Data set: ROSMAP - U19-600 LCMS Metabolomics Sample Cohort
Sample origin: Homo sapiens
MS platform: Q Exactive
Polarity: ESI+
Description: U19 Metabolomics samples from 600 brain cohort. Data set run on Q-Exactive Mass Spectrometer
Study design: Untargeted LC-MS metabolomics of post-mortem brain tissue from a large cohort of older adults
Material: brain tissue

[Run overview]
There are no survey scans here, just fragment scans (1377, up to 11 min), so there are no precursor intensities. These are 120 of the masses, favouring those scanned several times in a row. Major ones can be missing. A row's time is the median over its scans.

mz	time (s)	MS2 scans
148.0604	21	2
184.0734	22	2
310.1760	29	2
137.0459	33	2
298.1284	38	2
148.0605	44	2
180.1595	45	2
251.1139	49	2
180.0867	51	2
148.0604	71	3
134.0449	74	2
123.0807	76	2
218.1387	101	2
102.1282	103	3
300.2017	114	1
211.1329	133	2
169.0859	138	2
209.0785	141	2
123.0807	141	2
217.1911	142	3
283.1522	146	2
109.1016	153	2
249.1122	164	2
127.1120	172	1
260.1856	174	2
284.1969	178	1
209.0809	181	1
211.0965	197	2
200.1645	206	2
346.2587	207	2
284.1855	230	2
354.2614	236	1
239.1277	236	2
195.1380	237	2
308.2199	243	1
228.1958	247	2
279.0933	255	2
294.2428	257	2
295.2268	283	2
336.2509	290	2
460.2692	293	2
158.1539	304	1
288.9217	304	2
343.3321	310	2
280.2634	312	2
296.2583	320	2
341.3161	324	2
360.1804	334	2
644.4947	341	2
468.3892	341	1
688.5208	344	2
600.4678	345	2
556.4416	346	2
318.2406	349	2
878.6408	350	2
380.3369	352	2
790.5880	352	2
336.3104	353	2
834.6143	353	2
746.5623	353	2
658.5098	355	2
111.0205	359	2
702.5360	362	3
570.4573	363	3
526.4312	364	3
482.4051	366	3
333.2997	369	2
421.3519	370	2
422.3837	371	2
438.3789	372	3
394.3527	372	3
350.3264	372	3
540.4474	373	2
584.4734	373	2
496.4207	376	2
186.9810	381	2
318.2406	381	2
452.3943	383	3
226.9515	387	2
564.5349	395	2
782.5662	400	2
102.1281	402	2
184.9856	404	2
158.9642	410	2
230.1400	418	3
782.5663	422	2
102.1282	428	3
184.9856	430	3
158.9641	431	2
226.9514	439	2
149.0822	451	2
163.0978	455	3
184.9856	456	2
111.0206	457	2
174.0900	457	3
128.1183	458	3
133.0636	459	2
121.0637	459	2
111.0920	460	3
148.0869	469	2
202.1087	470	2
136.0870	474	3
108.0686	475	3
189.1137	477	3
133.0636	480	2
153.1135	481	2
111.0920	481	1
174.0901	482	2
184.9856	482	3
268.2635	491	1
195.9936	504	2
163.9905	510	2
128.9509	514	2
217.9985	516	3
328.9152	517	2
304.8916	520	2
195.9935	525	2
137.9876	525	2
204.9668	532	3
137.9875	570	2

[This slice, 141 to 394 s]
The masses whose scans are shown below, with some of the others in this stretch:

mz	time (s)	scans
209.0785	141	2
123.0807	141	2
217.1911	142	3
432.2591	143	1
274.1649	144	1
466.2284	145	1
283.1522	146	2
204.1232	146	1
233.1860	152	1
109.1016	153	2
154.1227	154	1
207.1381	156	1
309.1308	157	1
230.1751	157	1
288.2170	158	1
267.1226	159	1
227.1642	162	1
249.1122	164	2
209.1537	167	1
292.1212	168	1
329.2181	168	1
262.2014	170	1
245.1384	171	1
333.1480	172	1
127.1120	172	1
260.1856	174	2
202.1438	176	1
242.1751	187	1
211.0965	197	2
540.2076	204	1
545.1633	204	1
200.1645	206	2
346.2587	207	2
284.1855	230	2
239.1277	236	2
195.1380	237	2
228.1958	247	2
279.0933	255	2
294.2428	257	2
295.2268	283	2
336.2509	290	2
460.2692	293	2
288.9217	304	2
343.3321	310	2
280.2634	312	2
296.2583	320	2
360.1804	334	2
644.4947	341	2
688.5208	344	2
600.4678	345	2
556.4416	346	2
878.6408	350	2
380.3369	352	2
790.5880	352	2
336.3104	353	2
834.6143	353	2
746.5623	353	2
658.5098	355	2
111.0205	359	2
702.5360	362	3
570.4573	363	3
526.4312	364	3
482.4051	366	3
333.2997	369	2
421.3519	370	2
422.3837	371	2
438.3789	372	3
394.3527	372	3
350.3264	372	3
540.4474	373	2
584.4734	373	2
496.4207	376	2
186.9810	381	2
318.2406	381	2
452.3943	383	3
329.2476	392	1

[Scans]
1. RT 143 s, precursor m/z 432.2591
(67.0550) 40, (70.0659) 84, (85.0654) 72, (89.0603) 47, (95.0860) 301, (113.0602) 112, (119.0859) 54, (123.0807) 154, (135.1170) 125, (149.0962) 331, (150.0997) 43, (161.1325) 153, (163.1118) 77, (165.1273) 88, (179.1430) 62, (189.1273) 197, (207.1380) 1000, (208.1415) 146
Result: Ion C21H38NO8+, likely [M+NH4]+ of C21H34O8; structure open.
Peaks:
207.1380 = C13H19O2+
189.1273 = C13H17O+
179.1430 = C12H19O+
165.1273 = C11H17O+
163.1118 = C11H15O+
161.1325 = C12H17+
149.0962 = C10H13O+
135.1170 = C10H15+
123.0807 = C8H11O+
119.0859 = C9H11+
113.0602 = C6H9O2+
95.0860 = C7H11+
89.0603 = C4H9O2+
85.0654 = C5H9O+
67.0550 = C5H7+

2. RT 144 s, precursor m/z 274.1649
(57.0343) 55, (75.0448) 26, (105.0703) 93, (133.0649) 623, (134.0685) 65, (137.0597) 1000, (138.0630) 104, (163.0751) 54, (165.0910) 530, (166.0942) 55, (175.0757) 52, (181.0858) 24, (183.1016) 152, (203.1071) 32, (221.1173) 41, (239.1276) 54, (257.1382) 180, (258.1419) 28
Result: Ion C13H24NO5+, likely [M+NH4]+ of C13H20O5; structure open.
Peaks:
257.1382 = C13H21O5+ loss of NH3
239.1276 = C13H19O4+ loss of H2O + NH3
221.1173 = C13H17O3+ loss of 2 H2O + NH3
183.1016 = C10H15O3+ loss of C3H9NO2
175.0757 = C11H11O2+
165.0910 = C10H13O2+
163.0751 = C10H11O2+
137.0597 = C8H9O2+
133.0649 = C9H9O+
105.0703 = C8H9+
57.0343 = C3H5O+
Possible structures for C13H20O5 [M+NH4]+ (probability):
2-[4-(3-Hydroxypropyl)-2-methoxyphenoxy]-1,3-propanediol, COc1cc(CCCO)ccc1OC(CO)CO: 34%
not listed: 66%

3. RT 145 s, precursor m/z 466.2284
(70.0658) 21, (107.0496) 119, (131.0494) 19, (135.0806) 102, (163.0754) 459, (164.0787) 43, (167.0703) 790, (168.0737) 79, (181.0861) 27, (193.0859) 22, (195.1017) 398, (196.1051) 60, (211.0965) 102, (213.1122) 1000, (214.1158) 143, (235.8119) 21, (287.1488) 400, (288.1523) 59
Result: Ion C20H36NO11+, likely [M+NH4]+ of C20H32O11; structure open.
Peaks:
213.1122 = C11H17O4+
211.0965 = C11H15O4+
195.1017 = C11H15O3+
167.0703 = C9H11O3+
163.0754 = C10H11O2+
135.0806 = C9H11O+
107.0496 = C7H7O+
Possible structures for C20H32O11 [M+NH4]+ (probability):
COc1cc(CCCO)cc(OC)c1OC(CO)COC1OC(CO)C(O)C(O)C1O (in silico): 14%
COc1cc(OC(CO)COC2OC(CO)C(O)C(O)C2O)c(OC)cc1CCCO: 6%
not listed: 80%

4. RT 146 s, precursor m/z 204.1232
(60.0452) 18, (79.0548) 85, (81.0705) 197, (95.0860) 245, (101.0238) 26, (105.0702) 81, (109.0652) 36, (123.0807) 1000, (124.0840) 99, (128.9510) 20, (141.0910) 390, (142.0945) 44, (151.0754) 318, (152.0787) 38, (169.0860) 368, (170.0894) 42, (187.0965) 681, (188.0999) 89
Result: The ion is C9H18NO4+.
Peaks:
187.0965 = C9H15O4+ loss of NH3
169.0860 = C9H13O3+ loss of H2O + NH3
151.0754 = C9H11O2+ loss of 2 H2O + NH3
141.0910 = C8H13O2+ loss of CH5NO2
123.0807 = C8H11O+
105.0702 = C8H9+
95.0860 = C7H11+
81.0705 = C6H9+
79.0548 = C6H7+

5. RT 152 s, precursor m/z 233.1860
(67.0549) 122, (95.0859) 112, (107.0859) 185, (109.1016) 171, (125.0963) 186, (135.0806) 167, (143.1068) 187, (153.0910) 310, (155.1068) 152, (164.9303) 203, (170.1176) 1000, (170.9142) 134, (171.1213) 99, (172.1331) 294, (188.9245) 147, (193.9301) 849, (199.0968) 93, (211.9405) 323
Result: The ion is C11H25N2O3+. This ion alone may not settle the call.
Peaks:
172.1331 = C9H18NO2+ loss of C2H7NO
170.1176 = C9H16NO2+
155.1068 = C9H15O2+
143.1068 = C8H15O2+ loss of C3H10N2O
125.0963 = C8H13O+
109.1016 = C8H13+
107.0859 = C8H11+
95.0859 = C7H11+
67.0549 = C5H7+

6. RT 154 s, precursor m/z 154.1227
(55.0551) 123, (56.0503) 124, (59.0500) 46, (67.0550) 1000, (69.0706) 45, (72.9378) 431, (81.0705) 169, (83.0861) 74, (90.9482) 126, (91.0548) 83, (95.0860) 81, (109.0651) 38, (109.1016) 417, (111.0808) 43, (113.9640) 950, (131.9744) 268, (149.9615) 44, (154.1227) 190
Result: The ion is C9H16NO+.
Peaks:
154.1227 = C9H16NO+ precursor
111.0808 = C7H11O+ loss of C2H5N
109.1016 = C8H13+ loss of CH3NO
95.0860 = C7H11+ loss of C2H5NO
91.0548 = C7H7+
83.0861 = C6H11+ loss of C3H5NO
81.0705 = C6H9+ loss of C3H7NO
69.0706 = C5H9+ loss of C4H7NO
67.0550 = C5H7+ loss of C4H9NO
59.0500 = C3H7O+ loss of C6H9N
56.0503 = C3H6N+ loss of C6H10O
55.0551 = C4H7+ loss of C5H9NO

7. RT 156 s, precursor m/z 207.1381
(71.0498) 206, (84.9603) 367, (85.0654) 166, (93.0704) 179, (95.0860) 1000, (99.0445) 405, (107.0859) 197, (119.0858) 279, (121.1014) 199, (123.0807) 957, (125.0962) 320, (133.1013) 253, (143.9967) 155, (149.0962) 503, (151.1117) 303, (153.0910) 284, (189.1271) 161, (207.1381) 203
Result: The ion is C13H19O2+.
Peaks:
207.1381 = C13H19O2+ precursor
189.1271 = C13H17O+ loss of H2O
153.0910 = C9H13O2+ loss of C4H6
151.1117 = C10H15O+ loss of C3H4O
149.0962 = C10H13O+ loss of C3H6O
133.1013 = C10H13+ loss of C3H6O2
125.0962 = C8H13O+ loss of C5H6O
123.0807 = C8H11O+ loss of C5H8O
121.1014 = C9H13+ loss of C4H6O2
119.0858 = C9H11+ loss of C4H8O2
107.0859 = C8H11+
99.0445 = C5H7O2+
95.0860 = C7H11+
93.0704 = C7H9+
85.0654 = C5H9O+
71.0498 = C4H7O+

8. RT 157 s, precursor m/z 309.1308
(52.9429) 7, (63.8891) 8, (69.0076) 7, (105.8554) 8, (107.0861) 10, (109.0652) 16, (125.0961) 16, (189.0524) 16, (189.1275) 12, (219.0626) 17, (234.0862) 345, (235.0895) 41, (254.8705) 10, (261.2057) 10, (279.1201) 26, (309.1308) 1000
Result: Ion C14H22NaO6+, likely [M+Na]+ of C14H22O6; structure open.
Peaks:
309.1308 = C14H22NaO6+ precursor
279.1201 = C13H20NaO5+ loss of CH2O
234.0862 = C11H15NaO4+•
219.0626 = C10H12NaO4+ loss of C4H10O2
189.0524 = C9H10NaO3+
125.0961 = C8H13O+
109.0652 = C7H9O+
Possible structures for C14H22O6 [M+Na]+ (probability):
COc1cc(CCCO)cc(OC)c1OC(CO)CO: 48%
not listed: 52%

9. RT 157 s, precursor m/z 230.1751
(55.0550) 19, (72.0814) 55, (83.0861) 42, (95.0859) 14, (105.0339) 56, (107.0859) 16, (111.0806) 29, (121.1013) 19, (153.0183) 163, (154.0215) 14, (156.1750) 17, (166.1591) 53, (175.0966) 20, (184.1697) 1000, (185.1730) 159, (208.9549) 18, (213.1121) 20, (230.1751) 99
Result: Ion C12H24NO3+, likely [M+H]+ of C12H23NO3; structure open. Class: Carboxylic acids and derivatives.
Peaks:
230.1751 = C12H24NO3+ precursor
184.1697 = C11H22NO+ loss of CH2O2
166.1591 = C11H20N+ loss of CH2O2 + H2O
105.0339 = C7H5O+
83.0861 = C6H11+
72.0814 = C4H10N+

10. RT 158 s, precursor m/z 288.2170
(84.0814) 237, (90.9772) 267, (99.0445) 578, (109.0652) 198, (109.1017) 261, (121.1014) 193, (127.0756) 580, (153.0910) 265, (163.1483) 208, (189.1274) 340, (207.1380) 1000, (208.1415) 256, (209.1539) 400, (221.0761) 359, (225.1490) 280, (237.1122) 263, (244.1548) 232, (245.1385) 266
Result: The ion is C15H30NO4+.
Peaks:
244.1548 = C12H22NO4+ loss of C3H8
225.1490 = C13H21O3+
209.1539 = C13H21O2+
207.1380 = C13H19O2+
189.1274 = C13H17O+
163.1483 = C12H19+
153.0910 = C9H13O2+
127.0756 = C7H11O2+
121.1014 = C9H13+
109.1017 = C8H13+
109.0652 = C7H9O+
99.0445 = C5H7O2+

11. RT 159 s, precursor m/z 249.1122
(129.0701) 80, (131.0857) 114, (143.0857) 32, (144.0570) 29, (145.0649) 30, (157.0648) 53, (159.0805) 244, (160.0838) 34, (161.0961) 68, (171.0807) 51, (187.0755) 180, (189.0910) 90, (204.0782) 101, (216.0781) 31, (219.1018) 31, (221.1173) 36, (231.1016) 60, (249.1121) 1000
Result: The ion is C14H17O4+.
Peaks:
249.1121 = C14H17O4+ precursor
231.1016 = C14H15O3+ loss of H2O
221.1173 = C13H17O3+ loss of CO
219.1018 = C13H15O3+ loss of CH2O
216.0781 = C13H12O3+•
204.0782 = C12H12O3+•
189.0910 = C12H13O2+ loss of C2H4O2
187.0755 = C12H11O2+ loss of C2H6O2
171.0807 = C12H11O+ loss of C2H6O3
161.0961 = C11H13O+ loss of C3H4O3
159.0805 = C11H11O+ loss of C3H6O3
157.0648 = C11H9O+ loss of C3H8O3
145.0649 = C10H9O+
144.0570 = C10H8O+•
143.0857 = C11H11+
131.0857 = C10H11+
129.0701 = C10H9+

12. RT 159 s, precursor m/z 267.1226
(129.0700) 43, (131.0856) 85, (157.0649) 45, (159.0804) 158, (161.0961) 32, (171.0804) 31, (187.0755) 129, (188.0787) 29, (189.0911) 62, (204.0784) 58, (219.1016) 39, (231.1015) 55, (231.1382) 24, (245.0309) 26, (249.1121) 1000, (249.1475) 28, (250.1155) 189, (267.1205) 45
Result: Ion C14H19O5+, likely [M+H]+ of C14H18O5; structure open.
Peaks:
267.1205 = C14H19O5+ precursor
249.1121 = C14H17O4+ loss of H2O
231.1015 = C14H15O3+ loss of 2 H2O
189.0911 = C12H13O2+ loss of C2H6O3
187.0755 = C12H11O2+
159.0804 = C11H11O+
157.0649 = C11H9O+
131.0856 = C10H11+
129.0700 = C10H9+

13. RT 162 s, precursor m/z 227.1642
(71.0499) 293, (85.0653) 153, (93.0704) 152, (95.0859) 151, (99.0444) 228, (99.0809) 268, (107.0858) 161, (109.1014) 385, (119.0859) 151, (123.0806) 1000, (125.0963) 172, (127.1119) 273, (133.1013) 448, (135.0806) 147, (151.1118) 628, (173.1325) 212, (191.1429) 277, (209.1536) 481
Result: Ion C13H23O3+, likely [M+H]+ of C13H22O3; structure open.
Peaks:
209.1536 = C13H21O2+ loss of H2O
191.1429 = C13H19O+ loss of 2 H2O
173.1325 = C13H17+ loss of 3 H2O
151.1118 = C10H15O+ loss of C3H8O2
133.1013 = C10H13+
127.1119 = C8H15O+
125.0963 = C8H13O+
123.0806 = C8H11O+
119.0859 = C9H11+
109.1014 = C8H13+
107.0858 = C8H11+
99.0809 = C6H11O+
99.0444 = C5H7O2+
95.0859 = C7H11+
93.0704 = C7H9+
85.0653 = C5H9O+
71.0499 = C4H7O+

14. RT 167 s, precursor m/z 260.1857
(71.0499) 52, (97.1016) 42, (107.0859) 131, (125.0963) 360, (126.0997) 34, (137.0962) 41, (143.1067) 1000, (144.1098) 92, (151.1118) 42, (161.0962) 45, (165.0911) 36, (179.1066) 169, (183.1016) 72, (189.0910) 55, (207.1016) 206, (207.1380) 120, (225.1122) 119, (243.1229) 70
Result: Ion C13H26NO4+, likely [M+NH4]+ of C13H22O4; structure open.
Peaks:
207.1380 = C13H19O2+ loss of 2 H2O + NH3
183.1016 = C10H15O3+
179.1066 = C11H15O2+
161.0962 = C11H13O+
151.1118 = C10H15O+
143.1067 = C8H15O2+
137.0962 = C9H13O+
125.0963 = C8H13O+
107.0859 = C8H11+
97.1016 = C7H13+
71.0499 = C4H7O+

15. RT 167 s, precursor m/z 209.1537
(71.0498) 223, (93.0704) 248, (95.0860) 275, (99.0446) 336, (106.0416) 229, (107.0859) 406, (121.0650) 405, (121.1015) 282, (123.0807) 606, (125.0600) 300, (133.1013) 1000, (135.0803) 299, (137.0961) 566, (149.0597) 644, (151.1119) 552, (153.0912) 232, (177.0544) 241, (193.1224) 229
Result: The ion is C13H21O2+.
Peaks:
193.1224 = C12H17O2+ loss of CH4
153.0912 = C9H13O2+ loss of C4H8
151.1119 = C10H15O+ loss of C3H6O
137.0961 = C9H13O+ loss of C4H8O
135.0803 = C9H11O+ loss of C4H10O
133.1013 = C10H13+ loss of C3H8O2
125.0600 = C7H9O2+ loss of C6H12
123.0807 = C8H11O+ loss of C5H10O
121.1015 = C9H13+ loss of C4H8O2
121.0650 = C8H9O+ loss of C5H12O
107.0859 = C8H11+
106.0416 = C7H6O+•
99.0446 = C5H7O2+
95.0860 = C7H11+
93.0704 = C7H9+
71.0498 = C4H7O+

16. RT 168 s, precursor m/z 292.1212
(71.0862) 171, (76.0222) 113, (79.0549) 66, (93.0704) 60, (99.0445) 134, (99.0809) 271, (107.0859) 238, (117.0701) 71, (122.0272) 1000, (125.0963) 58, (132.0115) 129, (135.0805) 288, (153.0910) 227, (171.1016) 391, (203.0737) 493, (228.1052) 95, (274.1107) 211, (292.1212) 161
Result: Ion C12H22NO5S+, likely [M+H]+ of C12H21NO5S; structure open. Class: Carboxylic acids and derivatives.
Peaks:
292.1212 = C12H22NO5S+ precursor
274.1107 = C12H20NO4S+ loss of H2O
228.1052 = C11H18NO2S+ loss of CH2O2 + H2O
203.0737 = C9H15O3S+ loss of C3H7NO2
171.1016 = C9H15O3+
153.0910 = C9H13O2+
135.0805 = C9H11O+
132.0115 = C4H6NO2S+
125.0963 = C8H13O+
122.0272 = C3H8NO2S+
117.0701 = C9H9+
107.0859 = C8H11+
99.0809 = C6H11O+
99.0445 = C5H7O2+
93.0704 = C7H9+
79.0549 = C6H7+
76.0222 = C2H6NS+
71.0862 = C5H11+

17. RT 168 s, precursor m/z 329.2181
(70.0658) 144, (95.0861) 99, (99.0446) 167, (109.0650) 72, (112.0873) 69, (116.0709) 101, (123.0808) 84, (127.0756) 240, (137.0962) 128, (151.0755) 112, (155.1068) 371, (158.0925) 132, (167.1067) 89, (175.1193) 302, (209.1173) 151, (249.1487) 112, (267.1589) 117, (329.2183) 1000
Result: Ion C15H29N4O4+, likely [M+H]+ of C15H28N4O4; structure open. Class: Carboxylic acids and derivatives.
Peaks:
329.2183 = C15H29N4O4+ precursor
209.1173 = C12H17O3+
175.1193 = C6H15N4O2+
167.1067 = C10H15O2+
158.0925 = C6H12N3O2+
155.1068 = C9H15O2+
151.0755 = C9H11O2+
137.0962 = C9H13O+
127.0756 = C7H11O2+
123.0808 = C8H11O+
116.0709 = C5H10NO2+
112.0873 = C5H10N3+
109.0650 = C7H9O+
99.0446 = C5H7O2+
95.0861 = C7H11+
70.0658 = C4H8N+

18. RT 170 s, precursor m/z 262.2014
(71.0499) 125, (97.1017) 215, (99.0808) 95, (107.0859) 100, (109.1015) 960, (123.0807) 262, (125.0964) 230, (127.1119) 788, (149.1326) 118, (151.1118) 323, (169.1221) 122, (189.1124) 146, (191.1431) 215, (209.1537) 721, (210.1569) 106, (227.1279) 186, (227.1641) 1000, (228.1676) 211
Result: Ion C13H28NO4+, likely [M+NH4]+ of C13H24O4; structure open.
Peaks:
227.1641 = C13H23O3+ loss of H2O + NH3
209.1537 = C13H21O2+ loss of 2 H2O + NH3
191.1431 = C13H19O+
189.1124 = C9H17O4+ loss of C4H11N
169.1221 = C10H17O2+
151.1118 = C10H15O+
149.1326 = C11H17+
127.1119 = C8H15O+
125.0964 = C8H13O+
123.0807 = C8H11O+
109.1015 = C8H13+
107.0859 = C8H11+
99.0808 = C6H11O+
97.1017 = C7H13+
71.0499 = C4H7O+
Possible structures for C13H24O4 [M+NH4]+ (probability):
CC(=O)CCC(O)C1(C)CCC(C(C)(C)O)O1: 11%
not listed: 89%

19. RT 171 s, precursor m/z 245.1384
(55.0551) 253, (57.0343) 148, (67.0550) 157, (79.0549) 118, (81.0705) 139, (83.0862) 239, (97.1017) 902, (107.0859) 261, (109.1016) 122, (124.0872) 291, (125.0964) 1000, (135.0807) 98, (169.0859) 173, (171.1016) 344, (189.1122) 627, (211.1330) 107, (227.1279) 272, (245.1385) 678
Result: The ion is C12H21O5+.
Peaks:
245.1385 = C12H21O5+ precursor
227.1279 = C12H19O4+ loss of H2O
189.1122 = C9H17O4+ loss of C3H4O
171.1016 = C9H15O3+ loss of C3H6O2
169.0859 = C9H13O3+ loss of C3H8O2
135.0807 = C9H11O+
125.0964 = C8H13O+
109.1016 = C8H13+
107.0859 = C8H11+
97.1017 = C7H13+
83.0862 = C6H11+
81.0705 = C6H9+
79.0549 = C6H7+
67.0550 = C5H7+
57.0343 = C3H5O+
55.0551 = C4H7+

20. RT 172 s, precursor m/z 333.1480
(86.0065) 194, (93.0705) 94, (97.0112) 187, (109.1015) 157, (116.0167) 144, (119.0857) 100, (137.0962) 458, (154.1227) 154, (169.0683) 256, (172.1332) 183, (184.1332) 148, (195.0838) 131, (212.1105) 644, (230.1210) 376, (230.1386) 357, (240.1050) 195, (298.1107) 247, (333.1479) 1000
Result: Ion C14H25N2O5S+, likely [M+H]+ of C14H24N2O5S; structure open.
Peaks:
333.1479 = C14H25N2O5S+ precursor
240.1050 = C12H18NO2S+ loss of C2H7NO3
230.1386 = C11H20NO4+
230.1210 = C11H20NO2S+
212.1105 = C11H18NOS+
195.0838 = C11H15OS+
184.1332 = C10H18NO2+
172.1332 = C9H18NO2+
169.0683 = C9H13OS+
154.1227 = C9H16NO+
137.0962 = C9H13O+
119.0857 = C9H11+
116.0167 = C4H6NOS+
109.1015 = C8H13+
97.0112 = C5H5S+
93.0705 = C7H9+
86.0065 = C3H4NS+
Possible structures for C14H24N2O5S [M+H]+ (probability):
O=C(O)CCCCCCCC1NC(C(=O)NCC(=O)O)CS1 (in silico): 17%
not listed: 83%

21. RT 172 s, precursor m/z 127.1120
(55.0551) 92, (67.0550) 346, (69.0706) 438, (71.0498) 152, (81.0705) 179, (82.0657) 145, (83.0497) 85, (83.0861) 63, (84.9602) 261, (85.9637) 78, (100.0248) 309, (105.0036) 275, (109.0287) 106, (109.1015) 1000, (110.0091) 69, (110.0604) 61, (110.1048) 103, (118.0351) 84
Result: The ion is C8H15O+.
Peaks:
109.1015 = C8H13+ loss of H2O
83.0861 = C6H11+ loss of C2H4O
83.0497 = C5H7O+ loss of C3H8
81.0705 = C6H9+ loss of C2H6O
71.0498 = C4H7O+ loss of C4H8
69.0706 = C5H9+ loss of C3H6O
67.0550 = C5H7+ loss of C3H8O
55.0551 = C4H7+ loss of C4H8O
Possible structures for C8H14O [M+H]+ (probability):
sulcatone, CC(=O)CCC=C(C)C: 32%
5-Octen-2-one, CCC=CCCC(C)=O: 5%
5-Methyl-5-hepten-2-one, CC=C(C)CCC(C)=O: 5%
not listed: 58%

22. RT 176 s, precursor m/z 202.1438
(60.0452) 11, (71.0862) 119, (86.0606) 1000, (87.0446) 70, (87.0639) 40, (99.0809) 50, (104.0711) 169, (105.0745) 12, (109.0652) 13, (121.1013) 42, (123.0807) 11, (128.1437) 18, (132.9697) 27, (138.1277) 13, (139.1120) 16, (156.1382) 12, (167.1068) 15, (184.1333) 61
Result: Tentative: GABA-C6:0 (C10H19NO3, [M+H]+), CCCCCC(=O)NCCCC(=O)O, or a close isomer.
Peaks:
104.0711 = C4H10NO2+ loss of C6H10O
99.0809 = C6H11O+
87.0446 = C4H7O2+
86.0606 = C4H8NO+

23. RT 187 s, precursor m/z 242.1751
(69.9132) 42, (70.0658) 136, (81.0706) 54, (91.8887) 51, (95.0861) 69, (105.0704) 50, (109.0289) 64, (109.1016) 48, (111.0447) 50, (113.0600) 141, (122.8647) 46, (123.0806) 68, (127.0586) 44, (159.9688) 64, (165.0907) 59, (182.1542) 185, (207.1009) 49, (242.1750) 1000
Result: The ion is C13H24NO3+.
Peaks:
242.1750 = C13H24NO3+ precursor
182.1542 = C11H20NO+ loss of C2H4O2
165.0907 = C10H13O2+
123.0806 = C8H11O+
113.0600 = C6H9O2+
111.0447 = C6H7O2+
109.1016 = C8H13+
109.0289 = C6H5O2+
105.0704 = C8H9+
95.0861 = C7H11+
81.0706 = C6H9+
70.0658 = C4H8N+

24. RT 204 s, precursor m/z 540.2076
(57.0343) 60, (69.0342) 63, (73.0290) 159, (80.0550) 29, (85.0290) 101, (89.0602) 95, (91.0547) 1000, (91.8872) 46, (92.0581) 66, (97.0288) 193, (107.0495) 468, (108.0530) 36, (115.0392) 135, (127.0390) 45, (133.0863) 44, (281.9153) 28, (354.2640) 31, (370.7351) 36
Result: Ion C25H34NO12+, likely [M+NH4]+ of C25H30O12; structure open.
Peaks:
133.0863 = C6H13O3+
127.0390 = C6H7O3+
115.0392 = C5H7O3+
107.0495 = C7H7O+
97.0288 = C5H5O2+
91.0547 = C7H7+
89.0602 = C4H9O2+
85.0290 = C4H5O2+
73.0290 = C3H5O2+
69.0342 = C4H5O+
57.0343 = C3H5O+

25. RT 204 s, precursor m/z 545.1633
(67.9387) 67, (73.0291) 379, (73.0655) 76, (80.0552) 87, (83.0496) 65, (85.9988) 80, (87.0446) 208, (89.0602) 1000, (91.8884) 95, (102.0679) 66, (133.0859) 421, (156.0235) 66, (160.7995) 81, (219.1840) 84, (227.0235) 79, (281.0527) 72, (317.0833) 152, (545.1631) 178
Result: Elutes with scan 24, and the two masses fit one molecule, C25H30O12, as [M+NH4]+ there and [M+Na]+ here. That would make the ion C25H30NaO12+.
Peaks:
545.1631 = C25H30NaO12+ precursor
133.0859 = C6H13O3+
89.0602 = C4H9O2+
87.0446 = C4H7O2+
83.0496 = C5H7O+
73.0655 = C4H9O+
73.0291 = C3H5O2+

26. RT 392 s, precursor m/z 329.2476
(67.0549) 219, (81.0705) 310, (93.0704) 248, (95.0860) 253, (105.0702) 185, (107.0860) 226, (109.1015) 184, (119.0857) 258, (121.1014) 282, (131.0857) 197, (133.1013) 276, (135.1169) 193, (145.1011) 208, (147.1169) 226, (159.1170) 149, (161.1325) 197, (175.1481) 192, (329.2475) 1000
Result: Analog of FA 20:5 ethyl ester; mass difference -2.0157, -H2. Formula C22H32O2, [M+H]+. Reads as two fewer hydrogens (one more ring or double bond). Treat the relationship as a lead only.
Peaks:
329.2475 = C22H33O2+ precursor
175.1481 = C13H19+
161.1325 = C12H17+
159.1170 = C12H15+
147.1169 = C11H15+
145.1011 = C11H13+
135.1169 = C10H15+
133.1013 = C10H13+
131.0857 = C10H11+
121.1014 = C9H13+
119.0857 = C9H11+
109.1015 = C8H13+
107.0860 = C8H11+
105.0702 = C8H9+
95.0860 = C7H11+
93.0704 = C7H9+
81.0705 = C6H9+
67.0549 = C5H7+

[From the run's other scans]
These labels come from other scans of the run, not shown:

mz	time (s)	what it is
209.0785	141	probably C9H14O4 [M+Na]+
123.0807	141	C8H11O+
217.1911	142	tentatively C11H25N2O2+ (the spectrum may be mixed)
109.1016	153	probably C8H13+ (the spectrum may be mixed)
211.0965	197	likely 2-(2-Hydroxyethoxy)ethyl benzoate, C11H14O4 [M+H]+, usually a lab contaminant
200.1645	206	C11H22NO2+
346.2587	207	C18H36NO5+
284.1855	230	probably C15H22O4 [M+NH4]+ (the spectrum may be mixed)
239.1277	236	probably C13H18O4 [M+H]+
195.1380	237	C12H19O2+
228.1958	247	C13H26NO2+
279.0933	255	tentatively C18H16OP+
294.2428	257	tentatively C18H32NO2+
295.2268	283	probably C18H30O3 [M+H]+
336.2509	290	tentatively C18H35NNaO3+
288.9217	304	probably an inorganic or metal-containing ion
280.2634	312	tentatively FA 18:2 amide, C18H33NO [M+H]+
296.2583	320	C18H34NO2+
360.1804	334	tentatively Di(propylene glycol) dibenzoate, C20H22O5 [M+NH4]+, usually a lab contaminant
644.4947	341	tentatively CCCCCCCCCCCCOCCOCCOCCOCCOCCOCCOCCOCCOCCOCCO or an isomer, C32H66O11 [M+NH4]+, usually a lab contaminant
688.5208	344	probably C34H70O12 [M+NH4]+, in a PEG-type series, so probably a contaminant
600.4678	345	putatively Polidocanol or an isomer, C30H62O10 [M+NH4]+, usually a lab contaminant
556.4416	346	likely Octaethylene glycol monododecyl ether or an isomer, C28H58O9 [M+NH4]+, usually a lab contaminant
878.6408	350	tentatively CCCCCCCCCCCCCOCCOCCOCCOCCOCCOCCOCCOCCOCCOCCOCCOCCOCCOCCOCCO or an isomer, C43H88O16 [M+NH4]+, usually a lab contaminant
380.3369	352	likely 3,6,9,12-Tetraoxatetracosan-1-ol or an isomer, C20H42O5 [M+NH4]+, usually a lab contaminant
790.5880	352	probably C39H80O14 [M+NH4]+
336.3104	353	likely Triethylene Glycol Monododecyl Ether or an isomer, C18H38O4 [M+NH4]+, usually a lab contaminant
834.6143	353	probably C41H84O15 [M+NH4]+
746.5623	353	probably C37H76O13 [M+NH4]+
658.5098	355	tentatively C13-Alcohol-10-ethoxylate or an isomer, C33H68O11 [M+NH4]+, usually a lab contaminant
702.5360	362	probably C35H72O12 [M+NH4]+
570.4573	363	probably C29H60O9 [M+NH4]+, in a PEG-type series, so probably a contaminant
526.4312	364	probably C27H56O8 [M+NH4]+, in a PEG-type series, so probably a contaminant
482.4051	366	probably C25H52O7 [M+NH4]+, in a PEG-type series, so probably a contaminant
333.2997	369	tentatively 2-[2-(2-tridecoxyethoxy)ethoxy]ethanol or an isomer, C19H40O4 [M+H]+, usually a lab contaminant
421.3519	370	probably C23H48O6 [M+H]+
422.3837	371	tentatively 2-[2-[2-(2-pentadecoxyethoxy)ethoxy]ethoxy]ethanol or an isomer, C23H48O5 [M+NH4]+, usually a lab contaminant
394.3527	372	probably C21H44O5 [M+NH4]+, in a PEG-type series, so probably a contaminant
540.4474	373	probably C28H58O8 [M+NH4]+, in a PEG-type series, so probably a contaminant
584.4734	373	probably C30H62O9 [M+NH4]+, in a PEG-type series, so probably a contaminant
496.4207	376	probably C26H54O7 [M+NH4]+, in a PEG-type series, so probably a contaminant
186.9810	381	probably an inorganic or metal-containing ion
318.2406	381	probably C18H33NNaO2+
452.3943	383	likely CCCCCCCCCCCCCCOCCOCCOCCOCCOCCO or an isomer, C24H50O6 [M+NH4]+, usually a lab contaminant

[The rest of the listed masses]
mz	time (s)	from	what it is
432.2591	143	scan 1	probably C21H34O8 [M+NH4]+
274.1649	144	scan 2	probably C13H20O5 [M+NH4]+
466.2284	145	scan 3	probably C20H32O11 [M+NH4]+
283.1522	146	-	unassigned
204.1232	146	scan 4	C9H18NO4+
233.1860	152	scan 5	probably C11H25N2O3+
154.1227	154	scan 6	C9H16NO+
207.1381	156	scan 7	C13H19O2+
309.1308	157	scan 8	probably C14H22O6 [M+Na]+
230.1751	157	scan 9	probably C12H23NO3 [M+H]+
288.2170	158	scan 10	C15H30NO4+
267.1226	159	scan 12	probably C14H18O5 [M+H]+
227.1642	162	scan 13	probably C13H22O3 [M+H]+
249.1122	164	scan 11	C14H17O4+
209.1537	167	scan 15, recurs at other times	C13H21O2+ (perhaps background, or a peak's tail)
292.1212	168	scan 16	probably C12H21NO5S [M+H]+
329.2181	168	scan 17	probably C15H28N4O4 [M+H]+
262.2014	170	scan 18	probably C13H24O4 [M+NH4]+
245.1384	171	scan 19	C12H21O5+
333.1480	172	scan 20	probably C14H24N2O5S [M+H]+
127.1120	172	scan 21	C8H15O+
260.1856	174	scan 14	probably C13H22O4 [M+NH4]+
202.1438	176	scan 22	tentatively GABA-C6:0 or an isomer, C10H19NO3 [M+H]+
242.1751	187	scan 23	C13H24NO3+
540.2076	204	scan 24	probably C25H30O12 [M+NH4]+
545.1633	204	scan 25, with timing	probably [M+Na]+ of the molecule that gives 540.2076 (C25H30O12)
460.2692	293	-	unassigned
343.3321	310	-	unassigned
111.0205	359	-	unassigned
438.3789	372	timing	probably [M+NH4]+ of the molecule that gives 421.3519 (C23H48O6)
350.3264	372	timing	probably [M+NH4]+ of the molecule that gives 333.2997 (tentatively 2-[2-(2-tridecoxyethoxy)ethoxy]ethanol or an isomer), usually a lab contaminant
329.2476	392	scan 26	probably C22H32O2 [M+H]+

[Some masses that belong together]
- At 204 s, 2 masses probably come from one molecule, C25H30O12: 540.2076 [M+NH4]+ and 545.1633 [M+Na]+.
- At 369 s, 2 masses probably come from one molecule, tentatively 2-[2-(2-tridecoxyethoxy)ethoxy]ethanol or an isomer (C19H40O4), usually a lab contaminant: 333.2997 [M+H]+ and 350.3264 [M+NH4]+.
- At 370 s, 2 masses probably come from one molecule, C23H48O6: 421.3519 [M+H]+ and 438.3789 [M+NH4]+.